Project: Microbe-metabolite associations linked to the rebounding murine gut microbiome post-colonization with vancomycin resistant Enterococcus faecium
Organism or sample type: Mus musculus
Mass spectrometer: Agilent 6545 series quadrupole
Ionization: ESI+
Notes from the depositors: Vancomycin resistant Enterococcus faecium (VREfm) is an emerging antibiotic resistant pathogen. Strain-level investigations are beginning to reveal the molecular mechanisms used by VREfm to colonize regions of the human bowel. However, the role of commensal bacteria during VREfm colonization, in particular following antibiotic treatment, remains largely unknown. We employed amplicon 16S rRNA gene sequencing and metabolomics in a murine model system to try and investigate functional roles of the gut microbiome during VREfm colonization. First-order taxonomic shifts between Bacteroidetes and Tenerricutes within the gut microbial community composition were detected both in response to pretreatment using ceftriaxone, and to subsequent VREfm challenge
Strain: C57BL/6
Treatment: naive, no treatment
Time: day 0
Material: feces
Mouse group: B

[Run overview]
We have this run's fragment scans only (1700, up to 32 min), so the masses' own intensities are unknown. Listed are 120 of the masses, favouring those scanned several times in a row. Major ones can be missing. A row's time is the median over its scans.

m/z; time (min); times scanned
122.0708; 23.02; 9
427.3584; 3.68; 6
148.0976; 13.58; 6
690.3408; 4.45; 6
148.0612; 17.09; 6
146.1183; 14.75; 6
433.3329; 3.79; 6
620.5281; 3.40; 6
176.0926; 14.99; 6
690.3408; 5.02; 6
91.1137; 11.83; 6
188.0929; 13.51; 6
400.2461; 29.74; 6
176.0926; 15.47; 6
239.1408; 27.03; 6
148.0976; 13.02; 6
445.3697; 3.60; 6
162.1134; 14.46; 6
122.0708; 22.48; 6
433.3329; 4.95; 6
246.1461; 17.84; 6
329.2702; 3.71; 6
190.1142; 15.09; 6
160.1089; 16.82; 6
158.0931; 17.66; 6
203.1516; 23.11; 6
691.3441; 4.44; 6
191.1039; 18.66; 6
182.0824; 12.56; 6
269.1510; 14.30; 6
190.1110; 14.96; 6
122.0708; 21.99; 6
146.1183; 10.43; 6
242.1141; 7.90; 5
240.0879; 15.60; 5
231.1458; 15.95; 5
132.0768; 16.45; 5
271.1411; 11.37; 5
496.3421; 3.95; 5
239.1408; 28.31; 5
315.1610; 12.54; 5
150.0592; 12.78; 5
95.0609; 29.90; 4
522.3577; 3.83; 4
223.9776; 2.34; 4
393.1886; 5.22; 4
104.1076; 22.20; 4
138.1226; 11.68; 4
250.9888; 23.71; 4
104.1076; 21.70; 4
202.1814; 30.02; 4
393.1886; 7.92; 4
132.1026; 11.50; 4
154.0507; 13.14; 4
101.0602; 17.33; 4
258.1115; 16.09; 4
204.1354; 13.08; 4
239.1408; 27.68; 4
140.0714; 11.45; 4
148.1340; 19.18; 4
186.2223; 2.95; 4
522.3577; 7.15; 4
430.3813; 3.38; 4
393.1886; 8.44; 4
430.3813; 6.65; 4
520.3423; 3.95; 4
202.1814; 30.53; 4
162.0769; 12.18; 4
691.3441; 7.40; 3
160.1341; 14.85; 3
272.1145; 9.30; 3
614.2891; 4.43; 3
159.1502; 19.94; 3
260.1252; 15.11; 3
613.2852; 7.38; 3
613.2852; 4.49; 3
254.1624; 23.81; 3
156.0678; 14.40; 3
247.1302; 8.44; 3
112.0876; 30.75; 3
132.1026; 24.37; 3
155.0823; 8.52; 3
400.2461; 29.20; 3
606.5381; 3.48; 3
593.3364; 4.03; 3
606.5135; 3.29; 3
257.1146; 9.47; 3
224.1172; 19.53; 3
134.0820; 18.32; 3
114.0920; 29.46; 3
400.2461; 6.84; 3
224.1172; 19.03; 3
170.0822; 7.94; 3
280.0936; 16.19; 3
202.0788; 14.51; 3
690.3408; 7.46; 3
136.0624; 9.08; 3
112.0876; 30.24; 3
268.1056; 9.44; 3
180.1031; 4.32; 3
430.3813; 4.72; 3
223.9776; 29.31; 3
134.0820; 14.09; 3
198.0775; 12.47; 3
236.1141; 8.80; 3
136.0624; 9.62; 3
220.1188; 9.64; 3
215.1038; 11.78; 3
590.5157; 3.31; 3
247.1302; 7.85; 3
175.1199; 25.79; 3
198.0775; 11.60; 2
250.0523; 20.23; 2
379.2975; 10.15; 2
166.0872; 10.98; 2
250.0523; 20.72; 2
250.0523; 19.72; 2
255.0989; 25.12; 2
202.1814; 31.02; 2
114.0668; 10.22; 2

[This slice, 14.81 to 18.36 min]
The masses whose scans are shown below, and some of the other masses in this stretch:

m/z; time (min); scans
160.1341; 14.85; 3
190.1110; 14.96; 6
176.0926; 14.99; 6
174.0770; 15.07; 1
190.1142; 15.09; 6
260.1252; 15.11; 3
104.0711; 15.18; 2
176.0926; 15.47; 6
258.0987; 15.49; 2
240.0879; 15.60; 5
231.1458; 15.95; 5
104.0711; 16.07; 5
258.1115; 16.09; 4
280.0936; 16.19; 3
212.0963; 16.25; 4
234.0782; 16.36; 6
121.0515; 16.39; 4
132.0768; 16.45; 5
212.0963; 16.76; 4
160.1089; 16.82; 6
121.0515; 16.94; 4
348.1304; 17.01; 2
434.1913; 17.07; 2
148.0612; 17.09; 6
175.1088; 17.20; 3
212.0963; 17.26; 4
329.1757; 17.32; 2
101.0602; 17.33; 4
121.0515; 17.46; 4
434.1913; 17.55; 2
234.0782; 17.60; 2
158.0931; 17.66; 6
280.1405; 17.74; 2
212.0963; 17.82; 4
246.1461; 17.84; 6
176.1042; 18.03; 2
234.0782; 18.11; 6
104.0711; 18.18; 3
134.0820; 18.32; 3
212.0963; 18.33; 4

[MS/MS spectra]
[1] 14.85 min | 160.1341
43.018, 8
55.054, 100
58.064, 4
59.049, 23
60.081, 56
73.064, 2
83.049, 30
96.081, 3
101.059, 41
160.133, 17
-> [M]+ of 5-Aminovaleric acid betaine (C8H18NO2); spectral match. C(=O)(O)CCCC[N+](C)(C)C. Compound class: Lipids and lipid-like molecules / Fatty Acyls.
Annotated peaks: 43.018 = C2H3O+ (C6H15NO lost) | 55.054 = C4H7+ (C4H11NO2 lost) | 58.064 = C3H8N+ dimethyliminium | 59.049 = C3H7O+ (C5H11NO lost) | 60.081 = C3H10N+ protonated trimethylamine | 73.064 = C4H9O+ (C4H9NO lost) | 83.049 = C5H7O+ | 101.059 = C5H9O2+ (piece *CCCCC(=O)O) | 160.133 = precursor

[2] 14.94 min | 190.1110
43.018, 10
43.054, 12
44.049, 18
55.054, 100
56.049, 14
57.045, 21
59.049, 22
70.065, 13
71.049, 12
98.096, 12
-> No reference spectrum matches. Formula: undetermined. Small ions: 98.096 C6H12N+, 70.065 C4H8N+, 57.045 C2H5N2+, 56.049 C3H6N+, 55.054 C4H7+, 43.054 C3H7+.

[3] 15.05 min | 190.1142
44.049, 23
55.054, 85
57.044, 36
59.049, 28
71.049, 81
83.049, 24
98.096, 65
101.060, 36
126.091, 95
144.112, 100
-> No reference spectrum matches. Formula: undetermined.

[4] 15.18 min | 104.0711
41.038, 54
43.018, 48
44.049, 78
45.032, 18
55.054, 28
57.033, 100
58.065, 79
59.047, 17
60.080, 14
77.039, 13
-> Likely 3-aminoisobutanoic acid, CC(CN)C(=O)O or a close isomer (C4H9NO2, [M+H]+). (p = 0.77). Class: Carboxylic acids and derivatives.
Annotated peaks: 41.038 = C3H5+ (CH5NO2 lost) | 43.018 = C2H3O+ (C2H7NO lost) | 44.049 = C2H6N+ (C2H4O2 lost) | 57.033 = C3H5O+ (CH5NO lost) | 58.065 = C3H8N+ (CH2O2 lost) | 60.080 = C3H10N+ (CO2 lost)
Candidates for C4H9NO2 [M+H]+, with the chance of each: 3-aminoisobutanoic acid, CC(CN)C(=O)O, p=44% | none of these, p=56%

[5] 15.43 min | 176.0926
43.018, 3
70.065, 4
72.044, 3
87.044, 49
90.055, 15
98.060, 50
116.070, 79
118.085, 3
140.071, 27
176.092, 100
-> Likely Spermidic acid, O=C(O)CCCNCCC(=O)O (C7H13NO4, [M+H]+). (p = 0.71). Class: Carboxylic acids and derivatives.
Annotated peaks: 70.065 = C4H8N+ (C3H6O4 lost) | 72.044 = C3H6NO+ (C4H8O3 lost) | 87.044 = C4H7O2+ (piece *CCCC(=O)O) | 90.055 = C3H8NO2+ (C4H6O2 lost) | 98.060 = C5H8NO+ (C2H6O3 lost) | 116.070 = C5H10NO2+ (C2H4O2 lost) | 140.071 = C7H10NO2+ (2 H2O lost) | 176.092 = precursor
Candidates for C7H13NO4 [M+H]+, with the chance of each: Spermidic acid, O=C(O)CCCNCCC(=O)O, p=71% | none of these, p=29%

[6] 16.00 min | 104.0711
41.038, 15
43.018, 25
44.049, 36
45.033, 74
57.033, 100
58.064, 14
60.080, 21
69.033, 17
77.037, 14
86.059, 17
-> Likely 3-aminoisobutanoic acid, CC(CN)C(=O)O or a close isomer (C4H9NO2, [M+H]+). (p = 0.77). Class: Carboxylic acids and derivatives.
Annotated peaks: 41.038 = C3H5+ (CH5NO2 lost) | 43.018 = C2H3O+ (C2H7NO lost) | 44.049 = C2H6N+ (C2H4O2 lost) | 45.033 = C2H5O+ (C2H5NO lost) | 57.033 = C3H5O+ (CH5NO lost) | 58.064 = C3H8N+ (CH2O2 lost) | 60.080 = C3H10N+ (CO2 lost) | 69.033 = C4H5O+ (H2O + NH3 lost) | 86.059 = C4H8NO+ (H2O lost)
Candidates for C4H9NO2 [M+H]+, with the chance of each: 3-aminoisobutanoic acid, CC(CN)C(=O)O, p=45% | none of these, p=55%

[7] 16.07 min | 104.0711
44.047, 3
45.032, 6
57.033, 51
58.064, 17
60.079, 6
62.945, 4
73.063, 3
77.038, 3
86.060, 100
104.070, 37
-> Likely 3-aminoisobutanoic acid, CC(CN)C(=O)O (C4H9NO2, [M+H]+). A better scan would help confirm this. (p = 0.80).
Annotated peaks: 57.033 = C3H5O+ (CH5NO lost) | 58.064 = C3H8N+ (CH2O2 lost) | 86.060 = C4H8NO+ (H2O lost) | 104.070 = precursor
Candidates for C4H9NO2 [M+H]+, with the chance of each: 3-aminoisobutanoic acid, CC(CN)C(=O)O, p=80% | none of these, p=20%

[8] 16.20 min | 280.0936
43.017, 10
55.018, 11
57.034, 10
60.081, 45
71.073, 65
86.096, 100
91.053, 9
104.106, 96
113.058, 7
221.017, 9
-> [M+Na]+ of C8H20NO6P; best candidate, uncertain: Glycero-3-phosphocholine, C[N+](C)(C)CCOP(=O)([O-])OCC(O)CO. (p = 0.59). Class: Glycerophospholipids.
Annotated peaks: 43.017 = C2H3O+ | 55.018 = C3H3O+ | 57.034 = C3H5O+ | 60.081 = C3H10N+ | 86.096 = C5H12N+ (C3H8NaO6P lost) | 104.106 = C5H14NO+ (C3H6NaO5P lost) | 113.058 = C4H10NaO2+ (C4H10NO4P lost) | 221.017 = C5H11NaO6P+ (C3H9N lost)
Candidates for C8H20NO6P [M+Na]+, with the chance of each: Glycero-3-phosphocholine, C[N+](C)(C)CCOP(=O)([O-])OCC(O)CO, p=59% | beta-glycerylphosphocholine, C[N+](C)(C)CCOP(=O)([O-])OC(CO)CO, p=4% | none of these, p=37%

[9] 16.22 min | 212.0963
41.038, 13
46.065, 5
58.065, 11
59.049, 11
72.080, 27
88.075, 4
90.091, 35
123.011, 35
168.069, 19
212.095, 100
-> The ion is C7H18NO4S+. (p = 1.00). Class: Organic sulfonic acids and derivatives.
Annotated peaks: 41.038 = C3H5+ | 46.065 = C2H8N+ (C5H10O4S lost) | 58.065 = C3H8N+ (C4H10O4S lost) | 59.049 = C3H7O+ (C4H11NO3S lost) | 72.080 = C4H10N+ (C3H8O4S lost) | 88.075 = C4H10NO+ (C3H8O3S lost) | 90.091 = C4H12NO+ (C3H6O3S lost) | 123.011 = C3H7O3S+ (C4H11NO lost) | 168.069 = C5H14NO3S+ (C2H4O lost) | 212.095 = precursor

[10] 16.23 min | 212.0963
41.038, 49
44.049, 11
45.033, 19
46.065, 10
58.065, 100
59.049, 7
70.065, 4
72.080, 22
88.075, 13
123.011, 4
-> Likely C[N+](C)(CCO)CCCS(=O)(=O)[O-] (C7H18NO4S, [M]+). (p = 0.81). Class: Organic sulfonic acids and derivatives.
Annotated peaks: 41.038 = C3H5+ | 44.049 = C2H6N+ (C5H12O4S lost) | 45.033 = C2H5O+ (C5H13NO3S lost) | 46.065 = C2H8N+ (C5H10O4S lost) | 58.065 = C3H8N+ dimethyliminium | 59.049 = C3H7O+ (C4H11NO3S lost) | 70.065 = C4H8N+ | 72.080 = C4H10N+ (C3H8O4S lost) | 88.075 = C4H10NO+ (C3H8O3S lost) | 123.011 = C3H7O3S+ (C4H11NO lost)
Candidates for C7H17NO4S [M]+, with the chance of each: C[N+](C)(CCO)CCCS(=O)(=O)[O-], p=81% | none of these, p=19%

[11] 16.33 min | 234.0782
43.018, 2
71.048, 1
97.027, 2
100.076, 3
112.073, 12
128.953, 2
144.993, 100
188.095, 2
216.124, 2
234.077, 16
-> C7H17NNaO4S+; most likely C7H17NO4S as [M+Na]+. No structure assigned. (p = 0.86). Class: Organic sulfonic acids and derivatives.
Annotated peaks: 112.073 = C4H11NNaO+ (C3H6O3S lost) | 144.993 = C3H6NaO3S+ (C4H11NO lost) | 234.077 = precursor
Candidates for C7H17NO4S [M+Na]+, with the chance of each: C[N+](C)(CCO)CCCS(=O)(=O)[O-], p=50% | none of these, p=50%

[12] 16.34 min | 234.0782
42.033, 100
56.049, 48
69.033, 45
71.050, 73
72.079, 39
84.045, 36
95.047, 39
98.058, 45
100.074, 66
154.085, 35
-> C7H17NNaO4S+; most likely C7H17NO4S as [M+Na]+. No structure assigned. (p = 0.84). Class: Organic sulfonic acids and derivatives. A better scan would help confirm this.
Annotated peaks: 42.033 = C2H4N+ | 56.049 = C3H6N+ | 69.033 = C4H5O+ | 71.050 = C4H7O+ | 84.045 = C4H6NO+ | 95.047 = C4H8NaO+ (C3H9NO3S lost) | 98.058 = C3H9NNaO+ (C4H8O3S lost)
Candidates for C7H17NO4S [M+Na]+, with the chance of each: C[N+](C)(CCO)CCCS(=O)(=O)[O-], p=43% | none of these, p=57%

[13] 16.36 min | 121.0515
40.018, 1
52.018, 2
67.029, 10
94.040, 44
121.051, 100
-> Likely Purine, c1ncc2nc[nH]c2n1 (C5H4N4, [M+H]+). (p = 0.86).
Annotated peaks: 52.018 = C3H2N+ (C2H3N3 lost) | 67.029 = C3H3N2+ (C2H2N2 lost) | 94.040 = C4H4N3+ (HCN lost) | 121.051 = precursor
Candidates for C5H4N4 [M+H]+, with the chance of each: Purine, c1ncc2nc[nH]c2n1, p=86% | none of these, p=14%

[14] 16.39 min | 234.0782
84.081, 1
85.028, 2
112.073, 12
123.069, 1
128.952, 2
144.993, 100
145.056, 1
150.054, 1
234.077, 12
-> C7H17NNaO4S+; most likely C7H17NO4S as [M+Na]+. No structure assigned. (p = 0.87). Class: Organic sulfonic acids and derivatives.
Annotated peaks: 112.073 = C4H11NNaO+ (C3H6O3S lost) | 144.993 = C3H6NaO3S+ (C4H11NO lost) | 234.077 = precursor
Candidates for C7H17NO4S [M+Na]+, with the chance of each: C[N+](C)(CCO)CCCS(=O)(=O)[O-], p=51% | none of these, p=49%

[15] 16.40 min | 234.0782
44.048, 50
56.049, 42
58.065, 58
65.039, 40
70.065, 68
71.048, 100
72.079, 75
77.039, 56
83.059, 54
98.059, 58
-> C7H17NNaO4S+; most likely C7H17NO4S as [M+Na]+. No structure assigned. (p = 0.92). Class: Organic sulfonic acids and derivatives. A better scan would help confirm this.
Annotated peaks: 56.049 = C3H6N+ | 58.065 = C3H8N+ (C4H9NaO4S lost) | 65.039 = C5H5+ | 70.065 = C4H8N+ | 77.039 = C6H5+
Candidates for C7H17NO4S [M+Na]+, with the chance of each: C[N+](C)(CCO)CCCS(=O)(=O)[O-], p=48% | none of these, p=52%

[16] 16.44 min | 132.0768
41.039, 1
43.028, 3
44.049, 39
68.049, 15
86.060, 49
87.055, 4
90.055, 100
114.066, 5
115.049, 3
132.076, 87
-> Likely Creatine, CN(CC(=O)O)C(=N)N (C4H9N3O2, [M+H]+). (p = 0.86). Class: Carboxylic acids and derivatives.
Annotated peaks: 44.049 = C2H6N+ (C2H4N2O2 lost) | 90.055 = C3H8NO2+ (CH2N2 lost) | 114.066 = C4H8N3O+ (H2O lost) | 132.076 = precursor
Candidates for C4H9N3O2 [M+H]+, with the chance of each: Creatine, CN(CC(=O)O)C(=N)N, p=86% | none of these, p=14%

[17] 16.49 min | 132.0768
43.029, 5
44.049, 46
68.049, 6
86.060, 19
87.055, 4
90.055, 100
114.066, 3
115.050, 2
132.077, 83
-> Likely Creatine, CN(CC(=O)O)C(=N)N (C4H9N3O2, [M+H]+). (p = 0.84). Class: Carboxylic acids and derivatives.
Annotated peaks: 44.049 = C2H6N+ (C2H4N2O2 lost) | 90.055 = C3H8NO2+ (CH2N2 lost) | 132.077 = precursor
Candidates for C4H9N3O2 [M+H]+, with the chance of each: Creatine, CN(CC(=O)O)C(=N)N, p=84% | none of these, p=16%

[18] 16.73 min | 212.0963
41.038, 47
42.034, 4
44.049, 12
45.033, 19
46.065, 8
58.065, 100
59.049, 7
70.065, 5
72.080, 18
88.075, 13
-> Likely C[N+](C)(CCO)CCCS(=O)(=O)[O-] (C7H18NO4S, [M]+). (p = 0.81). Class: Organic sulfonic acids and derivatives.
Annotated peaks: 41.038 = C3H5+ | 42.034 = C2H4N+ | 44.049 = C2H6N+ (C5H12O4S lost) | 45.033 = C2H5O+ (C5H13NO3S lost) | 46.065 = C2H8N+ (C5H10O4S lost) | 58.065 = C3H8N+ dimethyliminium | 59.049 = C3H7O+ (C4H11NO3S lost) | 70.065 = C4H8N+ | 72.080 = C4H10N+ (C3H8O4S lost) | 88.075 = C4H10NO+ (C3H8O3S lost)
Candidates for C7H17NO4S [M]+, with the chance of each: C[N+](C)(CCO)CCCS(=O)(=O)[O-], p=81% | none of these, p=19%

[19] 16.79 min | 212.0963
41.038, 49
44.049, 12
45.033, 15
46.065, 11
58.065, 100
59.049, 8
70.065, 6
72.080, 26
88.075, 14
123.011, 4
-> Likely C[N+](C)(CCO)CCCS(=O)(=O)[O-] (C7H18NO4S, [M]+). (p = 0.81). Class: Organic sulfonic acids and derivatives.
Annotated peaks: 41.038 = C3H5+ | 44.049 = C2H6N+ (C5H12O4S lost) | 45.033 = C2H5O+ (C5H13NO3S lost) | 46.065 = C2H8N+ (C5H10O4S lost) | 58.065 = C3H8N+ dimethyliminium | 59.049 = C3H7O+ (C4H11NO3S lost) | 70.065 = C4H8N+ | 72.080 = C4H10N+ (C3H8O4S lost) | 88.075 = C4H10NO+ (C3H8O3S lost) | 123.011 = C3H7O3S+ (C4H11NO lost)
Candidates for C7H17NO4S [M]+, with the chance of each: C[N+](C)(CCO)CCCS(=O)(=O)[O-], p=81% | none of these, p=19%

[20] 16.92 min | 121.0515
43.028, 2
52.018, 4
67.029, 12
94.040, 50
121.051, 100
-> Likely Purine, c1ncc2nc[nH]c2n1 (C5H4N4, [M+H]+). (p = 0.86).
Annotated peaks: 52.018 = C3H2N+ (C2H3N3 lost) | 67.029 = C3H3N2+ (C2H2N2 lost) | 94.040 = C4H4N3+ (HCN lost) | 121.051 = precursor
Candidates for C5H4N4 [M+H]+, with the chance of each: Purine, c1ncc2nc[nH]c2n1, p=86% | none of these, p=14%

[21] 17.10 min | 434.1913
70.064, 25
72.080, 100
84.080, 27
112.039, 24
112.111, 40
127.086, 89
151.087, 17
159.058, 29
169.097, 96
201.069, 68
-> C17H32N5O4S2+; most likely C17H31N5O4S2 as [M+H]+. No structure assigned. (p = 0.84). Class: Carboxylic acids and derivatives.
Annotated peaks: 70.064 = C4H8N+ | 72.080 = C4H10N+ | 84.080 = C5H10N+ | 112.039 = C5H6NO2+ | 112.111 = C7H14N+ | 127.086 = C6H11N2O+ | 151.087 = C8H11N2O+ | 159.058 = C6H11N2OS+ | 169.097 = C8H13N2O2+

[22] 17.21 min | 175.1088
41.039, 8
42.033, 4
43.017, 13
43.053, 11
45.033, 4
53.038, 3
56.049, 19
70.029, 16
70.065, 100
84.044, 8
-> C7H15N2O3+; most likely C7H14N2O3 as [M+H]+. No structure assigned. (p = 0.98). Class: Carboxylic acids and derivatives.
Annotated peaks: 41.039 = C3H5+ (C4H10N2O3 lost) | 42.033 = C2H4N+ (C5H11NO3 lost) | 43.017 = C2H3O+ (C5H12N2O2 lost) | 43.053 = C3H7+ (C4H8N2O3 lost) | 56.049 = C3H6N+ (C4H9NO3 lost) | 70.029 = C3H4NO+ (C4H11NO2 lost) | 70.065 = C4H8N+ (C3H7NO3 lost) | 84.044 = C4H6NO+ (C3H9NO2 lost)
Candidates for C7H14N2O3 [M+H]+, with the chance of each: N-Alpha-Acetyl-Ornithine, CC(=O)NC(CCCN)C(=O)O, p=14% | none of these, p=86%

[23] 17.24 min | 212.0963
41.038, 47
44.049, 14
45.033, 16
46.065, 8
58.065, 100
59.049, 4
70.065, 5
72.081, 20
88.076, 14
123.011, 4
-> Likely C[N+](C)(CCO)CCCS(=O)(=O)[O-] (C7H18NO4S, [M]+). (p = 0.81). Class: Organic sulfonic acids and derivatives.
Annotated peaks: 41.038 = C3H5+ | 44.049 = C2H6N+ (C5H12O4S lost) | 45.033 = C2H5O+ (C5H13NO3S lost) | 46.065 = C2H8N+ (C5H10O4S lost) | 58.065 = C3H8N+ dimethyliminium | 59.049 = C3H7O+ (C4H11NO3S lost) | 70.065 = C4H8N+ | 72.081 = C4H10N+ (C3H8O4S lost) | 88.076 = C4H10NO+ (C3H8O3S lost) | 123.011 = C3H7O3S+ (C4H11NO lost)
Candidates for C7H17NO4S [M]+, with the chance of each: C[N+](C)(CCO)CCCS(=O)(=O)[O-], p=81% | none of these, p=19%

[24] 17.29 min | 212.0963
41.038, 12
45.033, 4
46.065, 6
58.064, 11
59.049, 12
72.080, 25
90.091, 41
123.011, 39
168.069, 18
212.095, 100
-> The ion is C7H18NO4S+. (p = 1.00). Class: Organic sulfonic acids and derivatives.
Annotated peaks: 41.038 = C3H5+ | 45.033 = C2H5O+ (C5H13NO3S lost) | 46.065 = C2H8N+ (C5H10O4S lost) | 58.064 = C3H8N+ (C4H10O4S lost) | 59.049 = C3H7O+ (C4H11NO3S lost) | 72.080 = C4H10N+ (C3H8O4S lost) | 90.091 = C4H12NO+ (C3H6O3S lost) | 123.011 = C3H7O3S+ (C4H11NO lost) | 168.069 = C5H14NO3S+ (C2H4O lost) | 212.095 = precursor

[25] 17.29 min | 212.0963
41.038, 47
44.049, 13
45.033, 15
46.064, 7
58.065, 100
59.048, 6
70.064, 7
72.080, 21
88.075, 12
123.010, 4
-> Likely C[N+](C)(CCO)CCCS(=O)(=O)[O-] (C7H18NO4S, [M]+). (p = 0.81). Class: Organic sulfonic acids and derivatives.
Annotated peaks: 41.038 = C3H5+ | 44.049 = C2H6N+ (C5H12O4S lost) | 45.033 = C2H5O+ (C5H13NO3S lost) | 46.064 = C2H8N+ (C5H10O4S lost) | 58.065 = C3H8N+ dimethyliminium | 59.048 = C3H7O+ (C4H11NO3S lost) | 70.064 = C4H8N+ | 72.080 = C4H10N+ (C3H8O4S lost) | 88.075 = C4H10NO+ (C3H8O3S lost) | 123.010 = C3H7O3S+ (C4H11NO lost)
Candidates for C7H17NO4S [M]+, with the chance of each: C[N+](C)(CCO)CCCS(=O)(=O)[O-], p=81% | none of these, p=19%

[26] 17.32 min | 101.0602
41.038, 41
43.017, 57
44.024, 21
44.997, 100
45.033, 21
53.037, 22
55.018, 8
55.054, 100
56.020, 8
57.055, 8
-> C5H9O2+; most likely C5H8O2 as [M+H]+. No structure assigned. A better scan would help confirm this. (p = 0.92).
Annotated peaks: 41.038 = C3H5+ (C2H4O2 lost) | 44.997 = CHO2+ (C4H8 lost) | 45.033 = C2H5O+ (C3H4O lost) | 55.018 = C3H3O+ (C2H6O lost) | 55.054 = C4H7+ (CH2O2 lost)
Candidates for C5H8O2 [M+H]+, with the chance of each: 5-valerolactone, O=C1CCCCO1, p=40% | Gamma-Valerolactone, CC1CCC(=O)O1, p=4% | none of these, p=56%

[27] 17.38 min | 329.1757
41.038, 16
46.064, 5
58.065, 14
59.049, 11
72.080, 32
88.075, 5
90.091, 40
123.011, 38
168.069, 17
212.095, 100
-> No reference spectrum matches. Formula: undetermined. Small ions: 90.091 C4H12NO+, 72.080 C4H10N+, 59.049 C3H7O+, 58.065 C3H8N+.

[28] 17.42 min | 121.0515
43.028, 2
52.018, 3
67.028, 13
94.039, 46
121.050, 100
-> Likely Purine, c1ncc2nc[nH]c2n1 (C5H4N4, [M+H]+). (p = 0.86).
Annotated peaks: 52.018 = C3H2N+ (C2H3N3 lost) | 67.028 = C3H3N2+ (C2H2N2 lost) | 94.039 = C4H4N3+ (HCN lost) | 121.050 = precursor
Candidates for C5H4N4 [M+H]+, with the chance of each: Purine, c1ncc2nc[nH]c2n1, p=86% | none of these, p=14%

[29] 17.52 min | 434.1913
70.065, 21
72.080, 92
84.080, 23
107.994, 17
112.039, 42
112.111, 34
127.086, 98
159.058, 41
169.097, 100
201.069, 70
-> C17H32N5O4S2+; most likely C17H31N5O4S2 as [M+H]+. No structure assigned. (p = 0.84). Class: Carboxylic acids and derivatives.
Annotated peaks: 70.065 = C4H8N+ | 72.080 = C4H10N+ | 84.080 = C5H10N+ | 107.994 = C2H6NS2+ | 112.039 = C5H6NO2+ | 112.111 = C7H14N+ | 127.086 = C6H11N2O+ | 159.058 = C6H11N2OS+ | 169.097 = C8H13N2O2+

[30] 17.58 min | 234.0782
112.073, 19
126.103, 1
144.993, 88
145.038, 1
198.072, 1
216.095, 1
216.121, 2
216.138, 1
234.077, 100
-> C7H17NNaO4S+; most likely C7H17NO4S as [M+Na]+. No structure assigned. (p = 0.87). Class: Organic sulfonic acids and derivatives.
Annotated peaks: 112.073 = C4H11NNaO+ (C3H6O3S lost) | 144.993 = C3H6NaO3S+ (C4H11NO lost) | 234.077 = precursor
Candidates for C7H17NO4S [M+Na]+, with the chance of each: C[N+](C)(CCO)CCCS(=O)(=O)[O-], p=50% | none of these, p=50%

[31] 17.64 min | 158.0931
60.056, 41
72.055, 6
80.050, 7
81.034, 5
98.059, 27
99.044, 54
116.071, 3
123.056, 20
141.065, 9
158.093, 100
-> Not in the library, but it fragments like 4-guanidinobutanoic acid (N=C(N)NCCCC(=O)O) offset by +12.0000 = +C. That gives C6H11N3O2 ([M+H]+). The link is tentative.
Annotated peaks: 80.050 = C5H6N+ (CH6N2O2 lost) | 81.034 = C5H5O+ (CH7N3O lost) | 98.059 = C5H8NO+ (CH4N2O lost) | 99.044 = C5H7O2+ (CH5N3 lost) | 123.056 = C6H7N2O+ (H2O + NH3 lost) | 141.065 = C6H9N2O2+ (NH3 lost) | 158.093 = precursor

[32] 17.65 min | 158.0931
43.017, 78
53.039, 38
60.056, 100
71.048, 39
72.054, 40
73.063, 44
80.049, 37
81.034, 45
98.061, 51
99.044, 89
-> C6H12N3O2+; most likely C6H11N3O2 as [M+H]+. No structure assigned. (p = 0.89).
Annotated peaks: 43.017 = C2H3O+ (C4H9N3O lost) | 53.039 = C4H5+ (C2H7N3O2 lost) | 71.048 = C4H7O+ (C2H5N3O lost) | 80.049 = C5H6N+ (CH6N2O2 lost) | 81.034 = C5H5O+ (CH7N3O lost) | 98.061 = C5H8NO+ (CH4N2O lost) | 99.044 = C5H7O2+ (CH5N3 lost)
Candidates for C6H11N3O2 [M+H]+, with the chance of each: C=C(CCN=C(N)N)C(=O)O (in silico), p=13% | 2-(2-acetyl-2-hydroxycyclopropyl)guanidine, CC(=O)C1(O)CC1N=C(N)N, p=4% | none of these, p=83%

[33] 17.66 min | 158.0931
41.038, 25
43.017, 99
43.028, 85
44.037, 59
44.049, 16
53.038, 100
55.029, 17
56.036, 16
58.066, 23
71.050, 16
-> C6H12N3O2+; most likely C6H11N3O2 as [M+H]+. No structure assigned. (p = 0.88).
Annotated peaks: 41.038 = C3H5+ (C3H7N3O2 lost) | 43.017 = C2H3O+ (C4H9N3O lost) | 44.049 = C2H6N+ (C4H6N2O2 lost) | 53.038 = C4H5+ (C2H7N3O2 lost) | 55.029 = C2H3N2+ (C4H9NO2 lost)
Candidates for C6H11N3O2 [M+H]+, with the chance of each: C=C(CCN=C(N)N)C(=O)O (in silico), p=9% | NC(N)=NCC=CCC(=O)O (in silico), p=6% | none of these, p=85%

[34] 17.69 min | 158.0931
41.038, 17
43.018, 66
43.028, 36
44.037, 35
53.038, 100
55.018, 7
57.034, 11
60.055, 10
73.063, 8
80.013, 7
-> C6H12N3O2+; most likely C6H11N3O2 as [M+H]+. No structure assigned. (p = 0.88).
Annotated peaks: 41.038 = C3H5+ (C3H7N3O2 lost) | 43.018 = C2H3O+ (C4H9N3O lost) | 53.038 = C4H5+ (C2H7N3O2 lost) | 55.018 = C3H3O+ (C3H9N3O lost) | 57.034 = C3H5O+ (C3H7N3O lost) | 80.013 = C4H2NO+
Candidates for C6H11N3O2 [M+H]+, with the chance of each: C=C(CCN=C(N)N)C(=O)O (in silico), p=9% | NC(N)=NCC=CCC(=O)O (in silico), p=6% | none of these, p=85%

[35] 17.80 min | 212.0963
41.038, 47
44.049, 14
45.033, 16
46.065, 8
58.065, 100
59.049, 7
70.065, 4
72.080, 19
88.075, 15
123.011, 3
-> Likely C[N+](C)(CCO)CCCS(=O)(=O)[O-] (C7H18NO4S, [M]+). (p = 0.81). Class: Organic sulfonic acids and derivatives.
Annotated peaks: 41.038 = C3H5+ | 44.049 = C2H6N+ (C5H12O4S lost) | 45.033 = C2H5O+ (C5H13NO3S lost) | 46.065 = C2H8N+ (C5H10O4S lost) | 58.065 = C3H8N+ dimethyliminium | 59.049 = C3H7O+ (C4H11NO3S lost) | 70.065 = C4H8N+ | 72.080 = C4H10N+ (C3H8O4S lost) | 88.075 = C4H10NO+ (C3H8O3S lost)
Candidates for C7H17NO4S [M]+, with the chance of each: C[N+](C)(CCO)CCCS(=O)(=O)[O-], p=81% | none of these, p=19%

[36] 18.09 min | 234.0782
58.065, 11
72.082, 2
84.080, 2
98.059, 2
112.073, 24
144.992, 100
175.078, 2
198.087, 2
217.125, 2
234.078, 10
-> C7H17NNaO4S+; most likely C7H17NO4S as [M+Na]+. No structure assigned. (p = 0.84). Class: Organic sulfonic acids and derivatives.
Annotated peaks: 58.065 = C3H8N+ (C4H9NaO4S lost) | 112.073 = C4H11NNaO+ (C3H6O3S lost) | 144.992 = C3H6NaO3S+ (C4H11NO lost) | 234.078 = precursor
Candidates for C7H17NO4S [M+Na]+, with the chance of each: C[N+](C)(CCO)CCCS(=O)(=O)[O-], p=49% | none of these, p=51%

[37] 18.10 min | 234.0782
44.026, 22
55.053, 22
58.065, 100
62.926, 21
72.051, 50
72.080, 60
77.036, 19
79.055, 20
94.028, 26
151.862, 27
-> [M+Na]+ of C7H17NO4S; best candidate, uncertain: C[N+](C)(CCO)CCCS(=O)(=O)[O-]. (p = 0.57). Class: Organic sulfonic acids and derivatives. A better scan would help confirm this.
Annotated peaks: 58.065 = C3H8N+ (C4H9NaO4S lost) | 72.080 = C4H10N+ (C3H7NaO4S lost) | 94.028 = C5H4NO+
Candidates for C7H17NO4S [M+Na]+, with the chance of each: C[N+](C)(CCO)CCCS(=O)(=O)[O-], p=57% | none of these, p=43%

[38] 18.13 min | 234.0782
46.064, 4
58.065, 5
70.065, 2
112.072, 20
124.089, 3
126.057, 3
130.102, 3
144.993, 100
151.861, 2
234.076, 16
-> C7H17NNaO4S+; most likely C7H17NO4S as [M+Na]+. No structure assigned. (p = 0.84). Class: Organic sulfonic acids and derivatives.
Annotated peaks: 58.065 = C3H8N+ (C4H9NaO4S lost) | 112.072 = C4H11NNaO+ (C3H6O3S lost) | 144.993 = C3H6NaO3S+ (C4H11NO lost) | 234.076 = precursor
Candidates for C7H17NO4S [M+Na]+, with the chance of each: C[N+](C)(CCO)CCCS(=O)(=O)[O-], p=49% | none of these, p=51%

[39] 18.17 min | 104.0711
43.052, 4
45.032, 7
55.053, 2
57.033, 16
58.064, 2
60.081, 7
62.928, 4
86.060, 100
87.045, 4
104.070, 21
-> [M+H]+ of C4H9NO2; a weak lead is 3-aminoisobutanoic acid, CC(CN)C(=O)O or something close to it. (p = 0.68).
Annotated peaks: 57.033 = C3H5O+ (CH5NO lost) | 60.081 = C3H10N+ (CO2 lost) | 86.060 = C4H8NO+ (H2O lost) | 104.070 = precursor
Candidates for C4H9NO2 [M+H]+, with the chance of each: 3-aminoisobutanoic acid, CC(CN)C(=O)O, p=39% | none of these, p=61%

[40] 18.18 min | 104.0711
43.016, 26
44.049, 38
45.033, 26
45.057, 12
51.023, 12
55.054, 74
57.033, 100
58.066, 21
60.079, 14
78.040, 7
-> Likely 3-aminoisobutanoic acid, CC(CN)C(=O)O or a close isomer (C4H9NO2, [M+H]+). (p = 0.77). Class: Carboxylic acids and derivatives.
Annotated peaks: 44.049 = C2H6N+ (C2H4O2 lost) | 45.033 = C2H5O+ (C2H5NO lost) | 51.023 = C4H3+ (2 H2O + NH3 lost) | 57.033 = C3H5O+ (CH5NO lost) | 58.066 = C3H8N+ (CH2O2 lost)
Candidates for C4H9NO2 [M+H]+, with the chance of each: 3-aminoisobutanoic acid, CC(CN)C(=O)O, p=45% | none of these, p=55%

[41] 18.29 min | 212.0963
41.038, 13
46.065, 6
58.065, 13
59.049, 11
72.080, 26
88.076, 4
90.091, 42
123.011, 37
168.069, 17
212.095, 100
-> The ion is C7H18NO4S+. (p = 1.00). Class: Organic sulfonic acids and derivatives.
Annotated peaks: 41.038 = C3H5+ | 46.065 = C2H8N+ (C5H10O4S lost) | 58.065 = C3H8N+ (C4H10O4S lost) | 59.049 = C3H7O+ (C4H11NO3S lost) | 72.080 = C4H10N+ (C3H8O4S lost) | 88.076 = C4H10NO+ (C3H8O3S lost) | 90.091 = C4H12NO+ (C3H6O3S lost) | 123.011 = C3H7O3S+ (C4H11NO lost) | 168.069 = C5H14NO3S+ (C2H4O lost) | 212.095 = precursor

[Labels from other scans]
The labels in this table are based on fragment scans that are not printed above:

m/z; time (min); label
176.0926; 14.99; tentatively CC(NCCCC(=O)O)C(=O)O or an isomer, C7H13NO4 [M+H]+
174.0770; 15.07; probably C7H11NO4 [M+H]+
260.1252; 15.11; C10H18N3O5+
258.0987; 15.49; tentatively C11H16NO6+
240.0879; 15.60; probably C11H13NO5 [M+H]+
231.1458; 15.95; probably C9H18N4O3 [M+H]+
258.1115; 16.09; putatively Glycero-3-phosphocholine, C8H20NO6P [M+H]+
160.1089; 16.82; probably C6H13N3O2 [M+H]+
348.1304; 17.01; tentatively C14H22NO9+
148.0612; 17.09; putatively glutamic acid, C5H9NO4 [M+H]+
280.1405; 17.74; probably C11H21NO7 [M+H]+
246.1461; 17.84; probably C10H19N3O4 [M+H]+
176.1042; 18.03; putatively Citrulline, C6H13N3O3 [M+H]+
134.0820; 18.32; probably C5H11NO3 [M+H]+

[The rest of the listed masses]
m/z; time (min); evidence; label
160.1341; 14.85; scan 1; putatively 5-Aminovaleric acid betaine, C8H18NO2 [M]+
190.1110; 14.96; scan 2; not assigned
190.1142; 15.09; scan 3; not assigned
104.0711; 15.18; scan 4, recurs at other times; likely 3-aminoisobutanoic acid or an isomer, C4H9NO2 [M+H]+ (perhaps background, or a peak's tail)
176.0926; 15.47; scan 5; likely Spermidic acid, C7H13NO4 [M+H]+
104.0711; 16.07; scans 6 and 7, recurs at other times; likely 3-aminoisobutanoic acid or an isomer, C4H9NO2 [M+H]+ (perhaps background, or a peak's tail)
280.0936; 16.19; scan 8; tentatively Glycero-3-phosphocholine, C8H20NO6P [M+Na]+
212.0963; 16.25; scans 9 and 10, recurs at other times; likely C[N+](C)(CCO)CCCS(=O)(=O)[O-], C7H18NO4S [M]+, usually a lab contaminant (perhaps background, or a peak's tail)
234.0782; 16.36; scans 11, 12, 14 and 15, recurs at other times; probably C7H17NO4S [M+Na]+ (perhaps background, or a peak's tail)
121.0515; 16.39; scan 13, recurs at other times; likely Purine, C5H4N4 [M+H]+ (perhaps background, or a peak's tail)
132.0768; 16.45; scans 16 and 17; likely Creatine, C4H9N3O2 [M+H]+
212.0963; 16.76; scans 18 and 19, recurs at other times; likely C[N+](C)(CCO)CCCS(=O)(=O)[O-], C7H18NO4S [M]+, usually a lab contaminant (perhaps background, or a peak's tail)
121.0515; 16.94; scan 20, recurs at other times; likely Purine, C5H4N4 [M+H]+ (perhaps background, or a peak's tail)
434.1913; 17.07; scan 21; probably C17H31N5O4S2 [M+H]+
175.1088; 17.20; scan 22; probably C7H14N2O3 [M+H]+
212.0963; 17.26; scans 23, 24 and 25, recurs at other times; likely C[N+](C)(CCO)CCCS(=O)(=O)[O-], C7H18NO4S [M]+, usually a lab contaminant (perhaps background, or a peak's tail)
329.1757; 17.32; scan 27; not assigned
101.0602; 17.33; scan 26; probably C5H8O2 [M+H]+
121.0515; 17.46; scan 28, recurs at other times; likely Purine, C5H4N4 [M+H]+ (perhaps background, or a peak's tail)
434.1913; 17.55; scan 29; probably C17H31N5O4S2 [M+H]+
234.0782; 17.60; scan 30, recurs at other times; probably C7H17NO4S [M+Na]+ (perhaps background, or a peak's tail)
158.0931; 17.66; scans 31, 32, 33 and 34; probably C6H11N3O2 [M+H]+
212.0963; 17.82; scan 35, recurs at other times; likely C[N+](C)(CCO)CCCS(=O)(=O)[O-], C7H18NO4S [M]+, usually a lab contaminant (perhaps background, or a peak's tail)
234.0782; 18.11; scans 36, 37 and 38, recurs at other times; tentatively C[N+](C)(CCO)CCCS(=O)(=O)[O-], C7H17NO4S [M+Na]+, usually a lab contaminant (perhaps background, or a peak's tail)
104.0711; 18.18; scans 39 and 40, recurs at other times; likely 3-aminoisobutanoic acid or an isomer, C4H9NO2 [M+H]+ (perhaps background, or a peak's tail)
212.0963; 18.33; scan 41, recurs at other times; C7H18NO4S+ (perhaps background, or a peak's tail)